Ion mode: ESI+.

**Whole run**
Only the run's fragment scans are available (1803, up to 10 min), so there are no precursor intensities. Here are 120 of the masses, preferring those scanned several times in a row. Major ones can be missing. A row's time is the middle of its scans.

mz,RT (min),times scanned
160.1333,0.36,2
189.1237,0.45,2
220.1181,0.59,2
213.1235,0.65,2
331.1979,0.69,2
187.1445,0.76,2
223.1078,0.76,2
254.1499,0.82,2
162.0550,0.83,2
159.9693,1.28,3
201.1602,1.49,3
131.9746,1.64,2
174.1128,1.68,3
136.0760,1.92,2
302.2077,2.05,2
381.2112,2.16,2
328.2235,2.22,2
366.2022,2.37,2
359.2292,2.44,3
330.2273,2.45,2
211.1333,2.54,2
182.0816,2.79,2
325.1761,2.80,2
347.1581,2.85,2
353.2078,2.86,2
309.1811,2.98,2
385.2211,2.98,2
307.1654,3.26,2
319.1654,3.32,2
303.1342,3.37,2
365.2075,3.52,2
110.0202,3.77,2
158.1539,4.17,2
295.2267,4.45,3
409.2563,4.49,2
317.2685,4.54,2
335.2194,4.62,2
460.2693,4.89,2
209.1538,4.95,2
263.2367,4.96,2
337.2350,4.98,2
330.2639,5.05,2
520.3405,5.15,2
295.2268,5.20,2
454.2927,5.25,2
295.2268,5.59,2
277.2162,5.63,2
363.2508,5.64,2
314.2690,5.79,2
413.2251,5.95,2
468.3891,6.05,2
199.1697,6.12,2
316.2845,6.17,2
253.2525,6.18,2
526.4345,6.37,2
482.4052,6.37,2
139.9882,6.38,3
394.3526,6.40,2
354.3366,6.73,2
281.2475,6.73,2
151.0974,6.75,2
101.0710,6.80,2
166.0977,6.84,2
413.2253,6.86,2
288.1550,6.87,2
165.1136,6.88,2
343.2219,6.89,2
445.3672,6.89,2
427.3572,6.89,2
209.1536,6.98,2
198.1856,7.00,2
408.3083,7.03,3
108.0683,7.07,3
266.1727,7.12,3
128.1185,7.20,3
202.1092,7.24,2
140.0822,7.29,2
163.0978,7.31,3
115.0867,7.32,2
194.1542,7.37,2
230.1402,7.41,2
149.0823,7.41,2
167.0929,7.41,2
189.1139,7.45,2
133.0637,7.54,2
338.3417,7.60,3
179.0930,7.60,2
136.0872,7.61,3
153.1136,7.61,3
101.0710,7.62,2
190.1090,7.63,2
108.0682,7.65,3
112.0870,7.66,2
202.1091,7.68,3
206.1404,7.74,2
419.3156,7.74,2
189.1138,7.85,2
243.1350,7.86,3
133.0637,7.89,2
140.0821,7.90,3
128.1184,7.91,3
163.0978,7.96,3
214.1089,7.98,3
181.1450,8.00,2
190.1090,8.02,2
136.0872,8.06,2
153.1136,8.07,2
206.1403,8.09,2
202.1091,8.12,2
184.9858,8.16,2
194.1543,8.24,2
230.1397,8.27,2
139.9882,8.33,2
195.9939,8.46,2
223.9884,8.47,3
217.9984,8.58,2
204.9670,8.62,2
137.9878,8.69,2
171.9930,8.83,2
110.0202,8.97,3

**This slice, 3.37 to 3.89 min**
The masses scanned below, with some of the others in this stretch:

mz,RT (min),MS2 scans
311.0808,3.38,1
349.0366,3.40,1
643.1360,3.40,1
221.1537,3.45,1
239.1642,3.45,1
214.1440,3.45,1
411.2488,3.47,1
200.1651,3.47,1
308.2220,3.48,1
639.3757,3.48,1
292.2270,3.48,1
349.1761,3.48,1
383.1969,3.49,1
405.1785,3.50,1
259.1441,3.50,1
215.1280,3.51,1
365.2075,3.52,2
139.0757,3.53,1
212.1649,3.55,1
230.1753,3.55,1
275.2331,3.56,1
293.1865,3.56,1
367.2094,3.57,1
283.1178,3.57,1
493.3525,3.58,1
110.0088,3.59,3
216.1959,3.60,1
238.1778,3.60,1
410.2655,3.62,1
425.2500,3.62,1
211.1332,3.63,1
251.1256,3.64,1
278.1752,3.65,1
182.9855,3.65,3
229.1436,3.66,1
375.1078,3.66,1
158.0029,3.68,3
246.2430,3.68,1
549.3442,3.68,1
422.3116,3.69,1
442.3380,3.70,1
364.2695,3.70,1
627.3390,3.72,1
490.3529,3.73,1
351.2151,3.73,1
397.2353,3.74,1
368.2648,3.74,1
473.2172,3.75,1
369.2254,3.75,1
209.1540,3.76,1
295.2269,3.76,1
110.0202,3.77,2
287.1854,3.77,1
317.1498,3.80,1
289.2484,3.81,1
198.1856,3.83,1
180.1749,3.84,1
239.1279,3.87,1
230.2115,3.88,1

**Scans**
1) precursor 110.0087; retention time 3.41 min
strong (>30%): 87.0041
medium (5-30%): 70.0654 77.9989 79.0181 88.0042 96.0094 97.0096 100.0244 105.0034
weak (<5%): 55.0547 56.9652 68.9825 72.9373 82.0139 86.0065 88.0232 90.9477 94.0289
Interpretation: Likely magnesium adduct ion: MgC3H4NO2+. (p = 0.94)

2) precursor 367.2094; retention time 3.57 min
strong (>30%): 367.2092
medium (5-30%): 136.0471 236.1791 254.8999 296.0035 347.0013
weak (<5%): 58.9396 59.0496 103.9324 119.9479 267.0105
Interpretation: The ion is C18H32NaO6+. Another ion of the same compound would help confirm this.

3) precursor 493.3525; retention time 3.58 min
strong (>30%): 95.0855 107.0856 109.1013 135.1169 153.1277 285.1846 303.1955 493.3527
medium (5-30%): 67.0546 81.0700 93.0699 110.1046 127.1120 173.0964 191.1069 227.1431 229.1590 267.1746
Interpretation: The ion is C29H49O6+. (p = 0.98). Class: Steroids and steroid derivatives.
Assigned peaks:
- 67.0546 C5H7+
- 81.0700 C6H9+
- 93.0699 C7H9+
- 95.0855 C7H11+
- 107.0856 C8H11+
- 109.1013 C8H13+
- 127.1120 C8H15O+
- 135.1169 C10H15+
- 153.1277 C10H17O+
- 173.0964 C12H13O+
- 191.1069 C12H15O2+
- 227.1431 C16H19O+
- 229.1590 C16H21O+
- 267.1746 C19H23O+
- 303.1955 C19H27O3+
- 493.3527 precursor

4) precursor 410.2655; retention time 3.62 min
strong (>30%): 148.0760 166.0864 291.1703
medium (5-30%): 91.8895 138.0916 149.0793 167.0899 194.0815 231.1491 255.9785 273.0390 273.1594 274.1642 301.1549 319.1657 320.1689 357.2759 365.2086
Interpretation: Ion formula probably C21H36N3O5+. (p = 0.59).
Assigned peaks:
- 138.0916 C8H12NO+
- 148.0760 C9H10NO+
- 166.0864 C9H12NO2+
- 194.0815 C10H12NO3+
- 231.1491 C14H19N2O+
- 291.1703 C16H23N2O3+
- 365.2086 C19H29N2O5+ loss of C2H7N

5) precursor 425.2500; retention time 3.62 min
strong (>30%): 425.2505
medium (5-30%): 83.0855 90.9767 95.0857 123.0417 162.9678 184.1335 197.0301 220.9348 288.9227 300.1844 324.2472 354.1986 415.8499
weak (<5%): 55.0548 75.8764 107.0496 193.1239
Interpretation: By mass alone: 107.0496 C7H7O+, 95.0857 C7H11+, 83.0855 C6H11+, 55.0548 C4H7+.

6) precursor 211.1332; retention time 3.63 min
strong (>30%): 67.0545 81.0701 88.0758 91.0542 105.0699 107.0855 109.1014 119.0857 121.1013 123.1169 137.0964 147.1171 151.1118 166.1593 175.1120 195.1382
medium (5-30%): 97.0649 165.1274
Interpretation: Neutral losses: 2 H2O to 175.1120, CH2O2 to 165.1274, C2H4O2 to 151.1118, CH2O2 + H2O to 147.1171. By mass alone: 165.1274 C11H17O+, 151.1118 C10H15O+, 147.1171 C11H15+, 137.0964 C9H13O+, 123.1169 C9H15+, 121.1013 C9H13+, 119.0857 C9H11+, 109.1014 C8H13+, 107.0855 C8H11+, 105.0699 C8H9+, 97.0649 C6H9O+, 91.0542 C7H7+, 88.0758 C4H10NO+, 81.0701 C6H9+, 67.0545 C5H7+.

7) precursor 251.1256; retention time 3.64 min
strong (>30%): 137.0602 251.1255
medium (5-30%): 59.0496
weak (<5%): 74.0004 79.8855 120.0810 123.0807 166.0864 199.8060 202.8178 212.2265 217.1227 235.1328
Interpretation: By mass alone: 123.0807 C8H11O+, 120.0810 C8H10N+, 59.0496 C3H7O+.

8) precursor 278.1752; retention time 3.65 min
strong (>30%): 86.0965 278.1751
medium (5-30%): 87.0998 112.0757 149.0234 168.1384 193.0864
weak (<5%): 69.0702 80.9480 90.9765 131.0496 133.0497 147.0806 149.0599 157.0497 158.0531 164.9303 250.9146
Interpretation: Likely O=C(CCCCc1ccc(O)c(O)c1)N1CCCCC1 (C16H23NO3, [M+H]+). (p = 0.79). Class: Piperidines.
Chance of each structure for C16H23NO3 [M+H]+:
- O=C(CCCCc1ccc(O)c(O)c1)N1CCCCC1, p=0.79
- something else, p=0.21
Assigned peaks:
- 86.0965 C5H12N+ (piece *N1CCCCC1)
- 112.0757 C6H10NO+ (piece *C(=O)N1CCCCC1)
- 149.0234 C8H5O3+
- 149.0599 C9H9O2+
- 168.1384 C10H18NO+ (piece *CCCCC(=O)N1CCCCC1)
- 193.0864 C11H13O3+ (piece *C(=O)CCCCc1ccc(O)c(O)c1)
- 278.1751 precursor

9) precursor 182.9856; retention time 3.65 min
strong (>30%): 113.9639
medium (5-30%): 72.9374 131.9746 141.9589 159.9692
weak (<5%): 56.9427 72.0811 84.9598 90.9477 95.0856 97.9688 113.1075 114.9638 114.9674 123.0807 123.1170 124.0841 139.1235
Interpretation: Reads as inorganic or metal-containing ion. (p = 0.80)

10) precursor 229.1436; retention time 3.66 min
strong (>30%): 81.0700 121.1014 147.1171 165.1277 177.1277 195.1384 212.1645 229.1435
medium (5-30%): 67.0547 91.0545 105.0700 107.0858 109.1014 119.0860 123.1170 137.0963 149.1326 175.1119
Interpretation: Tentatively the lipid FA 12:2;O2 (C12H20O4, [M+H]+). (p = 0.65).
Assigned peaks:
- 67.0547 C5H7+
- 81.0700 C6H9+
- 91.0545 C7H7+
- 105.0700 C8H9+
- 107.0858 C8H11+
- 109.1014 C8H13+
- 119.0860 C9H11+
- 121.1014 C9H13+
- 123.1170 C9H15+
- 137.0963 C9H13O+ loss of C3H8O3
- 147.1171 C11H15+
- 149.1326 C11H17+ loss of CH4O4
- 165.1277 C11H17O+ loss of CH2O2 + H2O
- 175.1119 C12H15O+ loss of 3 H2O
- 229.1435 precursor

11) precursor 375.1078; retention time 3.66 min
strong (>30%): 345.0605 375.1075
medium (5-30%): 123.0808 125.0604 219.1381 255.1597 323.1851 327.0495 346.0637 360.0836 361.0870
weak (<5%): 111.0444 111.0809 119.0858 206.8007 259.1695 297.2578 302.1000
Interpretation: C19H19O8+; most likely C19H18O8 as [M+H]+. No structure assigned. (p = 0.86). Class: Flavonoids.
Chance of each structure for C19H18O8 [M+H]+:
- skullcapflavone II, COc1cccc(O)c1-c1cc(=O)c2c(O)c(OC)c(OC)c(OC)c2o1, p=0.23
- Ternatin, COc1cc(-c2oc3c(OC)c(OC)cc(O)c3c(=O)c2OC)ccc1O, p=0.05
- Calycopterin, COc1c(OC)c(O)c2c(=O)c(OC)c(-c3ccc(O)cc3)oc2c1OC, p=0.04
- something else, p=0.68
Assigned peaks:
- 111.0444 C6H7O2+
- 111.0809 C7H11O+
- 119.0858 C9H11+
- 123.0808 C8H11O+
- 125.0604 C7H9O2+
- 327.0495 C17H11O7+
- 345.0605 C17H13O8+ loss of C2H6
- 360.0836 C18H16O8+•
- 375.1075 precursor

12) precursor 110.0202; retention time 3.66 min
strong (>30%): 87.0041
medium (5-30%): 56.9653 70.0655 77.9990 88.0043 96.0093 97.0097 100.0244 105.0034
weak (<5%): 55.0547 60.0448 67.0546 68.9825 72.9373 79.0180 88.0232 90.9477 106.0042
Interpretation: Reads as inorganic or metal-containing ion. (p = 0.91)

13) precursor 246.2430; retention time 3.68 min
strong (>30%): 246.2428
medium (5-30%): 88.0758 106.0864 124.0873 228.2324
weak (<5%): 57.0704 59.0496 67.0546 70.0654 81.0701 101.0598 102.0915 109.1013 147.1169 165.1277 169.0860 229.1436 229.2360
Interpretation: The ion is C14H32NO2+. (p = 1.00). Class: Fatty Acyls.
Assigned peaks:
- 57.0704 C4H9+
- 59.0496 C3H7O+
- 67.0546 C5H7+
- 81.0701 C6H9+
- 101.0598 C5H9O2+
- 109.1013 C8H13+
- 228.2324 C14H30NO+ loss of H2O
- 246.2428 precursor

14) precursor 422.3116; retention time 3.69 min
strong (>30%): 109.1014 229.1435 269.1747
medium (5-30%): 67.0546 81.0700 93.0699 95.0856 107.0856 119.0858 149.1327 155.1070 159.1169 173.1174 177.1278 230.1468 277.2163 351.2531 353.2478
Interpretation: Likely the lipid MG 18:1;O3 (C21H40O7, [M+NH4]+). (p = 0.70).
Assigned peaks:
- 67.0546 C5H7+
- 81.0700 C6H9+
- 93.0699 C7H9+
- 95.0856 C7H11+
- 107.0856 C8H11+
- 109.1014 C8H13+
- 119.0858 C9H11+
- 149.1327 C11H17+
- 155.1070 C9H15O2+
- 159.1169 C12H15+
- 173.1174 C9H17O3+
- 177.1278 C12H17O+
- 229.1435 C12H21O4+
- 277.2163 C18H29O2+
- 351.2531 C21H35O4+

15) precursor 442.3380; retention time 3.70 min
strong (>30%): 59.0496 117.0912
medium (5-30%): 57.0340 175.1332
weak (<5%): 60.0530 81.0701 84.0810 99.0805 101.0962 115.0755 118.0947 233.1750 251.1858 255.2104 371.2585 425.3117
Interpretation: Likely PPG (7), CC(O)COC(C)COC(C)COC(C)COC(C)COC(C)COC(C)CO (C21H44O8, [M+NH4]+). (p = 0.86). Class: Organooxygen compounds.
Chance of each structure for C21H44O8 [M+NH4]+:
- PPG (7), CC(O)COC(C)COC(C)COC(C)COC(C)COC(C)COC(C)CO, p=0.86
- CC(O)COCC(C)OCC(C)OCC(C)OCC(C)OCC(C)OCC(C)O, p=0.03
- something else, p=0.11
Assigned peaks:
- 57.0340 C3H5O+
- 59.0496 C3H7O+
- 117.0912 C6H13O2+
- 175.1332 C9H19O3+

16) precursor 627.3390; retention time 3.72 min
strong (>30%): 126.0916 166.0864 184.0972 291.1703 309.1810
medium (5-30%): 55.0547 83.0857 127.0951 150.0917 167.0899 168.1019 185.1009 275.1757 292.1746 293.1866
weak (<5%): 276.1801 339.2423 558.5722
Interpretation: Ion formula probably C33H47N4O8+. (p = 0.81). Class: Tetrapyrroles and derivatives.
Assigned peaks:
- 55.0547 C4H7+
- 83.0857 C6H11+
- 126.0916 C7H12NO+
- 150.0917 C9H12NO+
- 166.0864 C9H12NO2+
- 168.1019 C9H14NO2+
- 184.0972 C9H14NO3+
- 275.1757 C16H23N2O2+
- 291.1703 C16H23N2O3+
- 293.1866 C16H25N2O3+
- 309.1810 C16H25N2O4+

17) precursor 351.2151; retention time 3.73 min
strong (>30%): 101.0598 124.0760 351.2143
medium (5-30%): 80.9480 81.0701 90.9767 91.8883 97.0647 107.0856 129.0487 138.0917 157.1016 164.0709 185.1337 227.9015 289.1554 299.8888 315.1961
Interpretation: Ion formula probably C18H32NaO5+. A better scan would help confirm this. Much of the strong signal is not assigned to this ion.

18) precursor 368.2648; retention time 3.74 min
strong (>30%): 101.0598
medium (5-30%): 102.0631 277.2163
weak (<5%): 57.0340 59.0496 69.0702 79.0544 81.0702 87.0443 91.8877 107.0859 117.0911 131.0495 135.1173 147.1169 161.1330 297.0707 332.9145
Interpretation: C17H38NO7+; most likely C17H34O7 as [M+NH4]+. No structure assigned. (p = 0.94).
Chance of each structure for C17H34O7 [M+NH4]+:
- CC(=O)OCC(C)OCC(C)OCC(C)OCC(C)OCC(C)O (in silico), p=0.08
- CC(=O)OCCCOCCCOCCCOCCCOCCCO (in silico), p=0.05
- CC(=O)OC(C)COC(C)COC(C)COC(C)COC(C)CO (in silico), p=0.03
- something else, p=0.84
Assigned peaks:
- 59.0496 C3H7O+
- 101.0598 C5H9O2+

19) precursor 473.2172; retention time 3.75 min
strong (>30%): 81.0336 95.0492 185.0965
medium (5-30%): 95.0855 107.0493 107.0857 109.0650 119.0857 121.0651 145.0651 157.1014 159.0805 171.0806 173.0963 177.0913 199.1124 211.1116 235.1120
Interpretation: C26H33O8+; most likely C26H32O8 as [M+H]+. No structure assigned. (p = 0.86).
Chance of each structure for C26H32O8 [M+H]+:
- deoxylimonoic acid, CC1=C2CC(=O)OC(c3ccoc3)C2(C)CCC1C12COC(=O)CC1OC(C)(C)C2CC(=O)O, p=0.26
- C=C1C2CCC3(C)C(c4ccoc4)OC(=O)CC13OC1CC(=O)OC(C)(C)C(C(=O)OC)C12C, p=0.06
- CC1(C)OC2CC(=O)OCC23C1CC(=O)C1(C)C3CCC2(C)C(c3ccoc3)OC(=O)CC21O, p=0.04
- C=C1C2CCC3(C)C(c4ccoc4)OC(=O)CC13OC1CC(=O)C(C)(C)C(C(O)C(=O)O)C12C, p=0.04
- something else, p=0.60
Assigned peaks:
- 81.0336 C5H5O+
- 95.0492 C6H7O+
- 95.0855 C7H11+
- 107.0493 C7H7O+
- 107.0857 C8H11+
- 109.0650 C7H9O+
- 119.0857 C9H11+
- 121.0651 C8H9O+
- 145.0651 C10H9O+
- 157.1014 C12H13+
- 159.0805 C11H11O+
- 171.0806 C12H11O+
- 173.0963 C12H13O+
- 177.0913 C11H13O2+
- 185.0965 C13H13O+
- 199.1124 C14H15O+
- 211.1116 C15H15O+
- 235.1120 C17H15O+

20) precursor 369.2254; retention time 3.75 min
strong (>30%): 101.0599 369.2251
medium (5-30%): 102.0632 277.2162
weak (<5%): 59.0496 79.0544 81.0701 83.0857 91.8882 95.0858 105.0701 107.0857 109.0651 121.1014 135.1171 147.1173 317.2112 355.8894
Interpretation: C18H34NaO6+; most likely C18H34O6 as [M+Na]+. No structure assigned. Another ion of the same compound would help confirm this. (p = 0.88).
Assigned peaks:
- 59.0496 C3H7O+
- 81.0701 C6H9+
- 95.0858 C7H11+
- 101.0599 C5H9O2+
- 105.0701 C8H9+
- 107.0857 C8H11+
- 121.1014 C9H13+
- 277.2162 C18H29O2+
- 369.2251 precursor

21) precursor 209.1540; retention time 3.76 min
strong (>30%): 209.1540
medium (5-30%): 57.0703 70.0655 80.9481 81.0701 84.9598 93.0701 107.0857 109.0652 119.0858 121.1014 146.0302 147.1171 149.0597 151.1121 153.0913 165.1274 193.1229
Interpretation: Neutral losses: C4H8 to 153.0913. By mass alone: 165.1274 C11H17O+, 153.0913 C9H13O2+, 151.1121 C10H15O+, 147.1171 C11H15+, 121.1014 C9H13+, 119.0858 C9H11+, 109.0652 C7H9O+, 107.0857 C8H11+, 93.0701 C7H9+, 81.0701 C6H9+, 57.0703 C4H9+.

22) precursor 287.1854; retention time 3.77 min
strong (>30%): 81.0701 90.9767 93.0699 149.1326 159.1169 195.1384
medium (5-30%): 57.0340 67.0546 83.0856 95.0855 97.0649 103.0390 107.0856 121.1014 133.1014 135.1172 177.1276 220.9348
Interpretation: Ion formula probably C15H27O5+. (p = 0.60).
Assigned peaks:
- 57.0340 C3H5O+
- 67.0546 C5H7+
- 81.0701 C6H9+
- 83.0856 C6H11+
- 93.0699 C7H9+
- 95.0855 C7H11+
- 97.0649 C6H9O+
- 103.0390 C4H7O3+
- 107.0856 C8H11+
- 121.1014 C9H13+
- 133.1014 C10H13+
- 135.1172 C10H15+
- 149.1326 C11H17+
- 159.1169 C12H15+
- 177.1276 C12H17O+
- 195.1384 C12H19O2+ loss of C3H8O3

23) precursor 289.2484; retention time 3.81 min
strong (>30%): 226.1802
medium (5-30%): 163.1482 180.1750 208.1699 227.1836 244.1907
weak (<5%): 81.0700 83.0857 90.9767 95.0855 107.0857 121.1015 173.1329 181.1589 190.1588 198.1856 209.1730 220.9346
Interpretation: Ion formula probably C15H33N2O3+. (p = 0.61).
Assigned peaks:
- 163.1482 C12H19+
- 180.1750 C12H22N+
- 208.1699 C13H22NO+
- 226.1802 C13H24NO2+
- 244.1907 C13H26NO3+ loss of C2H7N

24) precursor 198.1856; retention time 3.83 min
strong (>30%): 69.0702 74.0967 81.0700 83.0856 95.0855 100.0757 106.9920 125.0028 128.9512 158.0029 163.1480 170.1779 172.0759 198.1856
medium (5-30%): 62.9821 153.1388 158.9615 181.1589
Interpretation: Ion formula probably C12H24NO+. Much of the strong signal is not assigned to this ion.

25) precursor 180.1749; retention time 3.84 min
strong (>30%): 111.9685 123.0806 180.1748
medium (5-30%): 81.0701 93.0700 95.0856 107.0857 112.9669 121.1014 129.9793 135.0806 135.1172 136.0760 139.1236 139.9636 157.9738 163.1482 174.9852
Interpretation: The ion is C12H22N+. Possibly formed in the source. Much of the strong signal is not assigned to this ion.

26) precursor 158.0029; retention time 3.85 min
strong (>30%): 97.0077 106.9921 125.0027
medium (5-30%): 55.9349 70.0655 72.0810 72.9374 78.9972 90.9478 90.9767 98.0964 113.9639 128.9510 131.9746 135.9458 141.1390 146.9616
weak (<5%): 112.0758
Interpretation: No annotation.

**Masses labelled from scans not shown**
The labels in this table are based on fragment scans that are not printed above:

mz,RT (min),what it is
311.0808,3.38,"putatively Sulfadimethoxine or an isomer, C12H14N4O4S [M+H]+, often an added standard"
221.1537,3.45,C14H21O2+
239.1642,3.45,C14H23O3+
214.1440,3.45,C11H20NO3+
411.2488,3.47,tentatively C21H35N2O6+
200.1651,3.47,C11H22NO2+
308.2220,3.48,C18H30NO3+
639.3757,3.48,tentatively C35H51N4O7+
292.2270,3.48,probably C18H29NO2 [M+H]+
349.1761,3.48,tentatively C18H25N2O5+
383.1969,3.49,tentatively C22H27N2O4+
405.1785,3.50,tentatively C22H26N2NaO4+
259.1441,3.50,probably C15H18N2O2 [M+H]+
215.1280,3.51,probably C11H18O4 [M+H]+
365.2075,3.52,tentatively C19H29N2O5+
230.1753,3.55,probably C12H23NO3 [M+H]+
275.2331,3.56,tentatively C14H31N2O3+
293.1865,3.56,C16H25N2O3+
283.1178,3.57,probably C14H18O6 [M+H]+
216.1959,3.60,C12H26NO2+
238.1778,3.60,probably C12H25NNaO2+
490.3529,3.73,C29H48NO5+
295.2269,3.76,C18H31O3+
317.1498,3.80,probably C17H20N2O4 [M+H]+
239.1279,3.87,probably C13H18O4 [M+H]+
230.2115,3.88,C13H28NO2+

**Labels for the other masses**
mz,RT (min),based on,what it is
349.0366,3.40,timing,"probably [M+K]+ of the molecule that gives 311.0808 (putatively Sulfadimethoxine or an isomer), often an added standard"
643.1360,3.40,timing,"probably [2M+Na]+ of the molecule that gives 311.0808 (putatively Sulfadimethoxine or an isomer), often an added standard"
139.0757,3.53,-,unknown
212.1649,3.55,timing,probably [M+H-H2O]+ of the molecule that gives 230.1753 (C12H23NO3)
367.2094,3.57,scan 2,probably C18H32NaO6+
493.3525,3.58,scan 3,C29H49O6+
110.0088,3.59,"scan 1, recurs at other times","probably a magnesium adduct ion (perhaps background, or a peak's tail)"
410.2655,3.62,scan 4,tentatively C21H36N3O5+
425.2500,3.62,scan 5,unknown
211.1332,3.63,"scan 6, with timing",probably [M+H-H2O]+ of the molecule that gives 229.1436 (tentatively FA 12:2;O2)
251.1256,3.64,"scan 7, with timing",probably [M+Na]+ of the molecule that gives 229.1436 (tentatively FA 12:2;O2)
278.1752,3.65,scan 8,"likely O=C(CCCCc1ccc(O)c(O)c1)N1CCCCC1, C16H23NO3 [M+H]+"
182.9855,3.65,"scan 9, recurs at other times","probably an inorganic or metal-containing ion (perhaps background, or a peak's tail)"
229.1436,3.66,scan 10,"tentatively FA 12:2;O2, C12H20O4 [M+H]+"
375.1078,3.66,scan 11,probably C19H18O8 [M+H]+
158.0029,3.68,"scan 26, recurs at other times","unknown (perhaps background, or a peak's tail)"
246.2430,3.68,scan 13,C14H32NO2+
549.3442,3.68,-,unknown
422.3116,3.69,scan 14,"likely MG 18:1;O3, C21H40O7 [M+NH4]+"
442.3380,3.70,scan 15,"likely PPG (7), C21H44O8 [M+NH4]+, usually a lab contaminant"
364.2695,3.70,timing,probably [M+NH4]+ of the molecule that gives 369.2254 (C18H34O6)
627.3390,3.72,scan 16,tentatively C33H47N4O8+
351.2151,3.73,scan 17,tentatively C18H32NaO5+ (the spectrum may be mixed)
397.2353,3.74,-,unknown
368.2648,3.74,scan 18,probably C17H34O7 [M+NH4]+
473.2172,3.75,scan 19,probably C26H32O8 [M+H]+
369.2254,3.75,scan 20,probably C18H34O6 [M+Na]+
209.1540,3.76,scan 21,unknown
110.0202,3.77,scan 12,probably an inorganic or metal-containing ion
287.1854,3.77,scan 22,tentatively C15H27O5+
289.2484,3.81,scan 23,tentatively C15H33N2O3+
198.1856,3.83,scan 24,tentatively C12H24NO+ (the spectrum may be mixed)
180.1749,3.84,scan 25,probably C12H22N+ (the spectrum may be mixed)

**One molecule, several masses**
- At 3.38 min, 3 masses probably come from one molecule, putatively Sulfadimethoxine or an isomer (C12H14N4O4S), often an added standard: 311.0808 [M+H]+, 349.0366 [M+K]+ and 643.1360 [2M+Na]+.
- At 3.55 min, 2 masses probably come from one molecule, C12H23NO3: 230.1753 [M+H]+ and 212.1649 [M+H-H2O]+.
- At 3.66 min, 3 masses probably come from one molecule, tentatively FA 12:2;O2 (C12H20O4): 229.1436 [M+H]+, 251.1256 [M+Na]+ and 211.1332 [M+H-H2O]+.
- At 3.75 min, 2 masses probably come from one molecule, C18H34O6: 369.2254 [M+Na]+ and 364.2695 [M+NH4]+.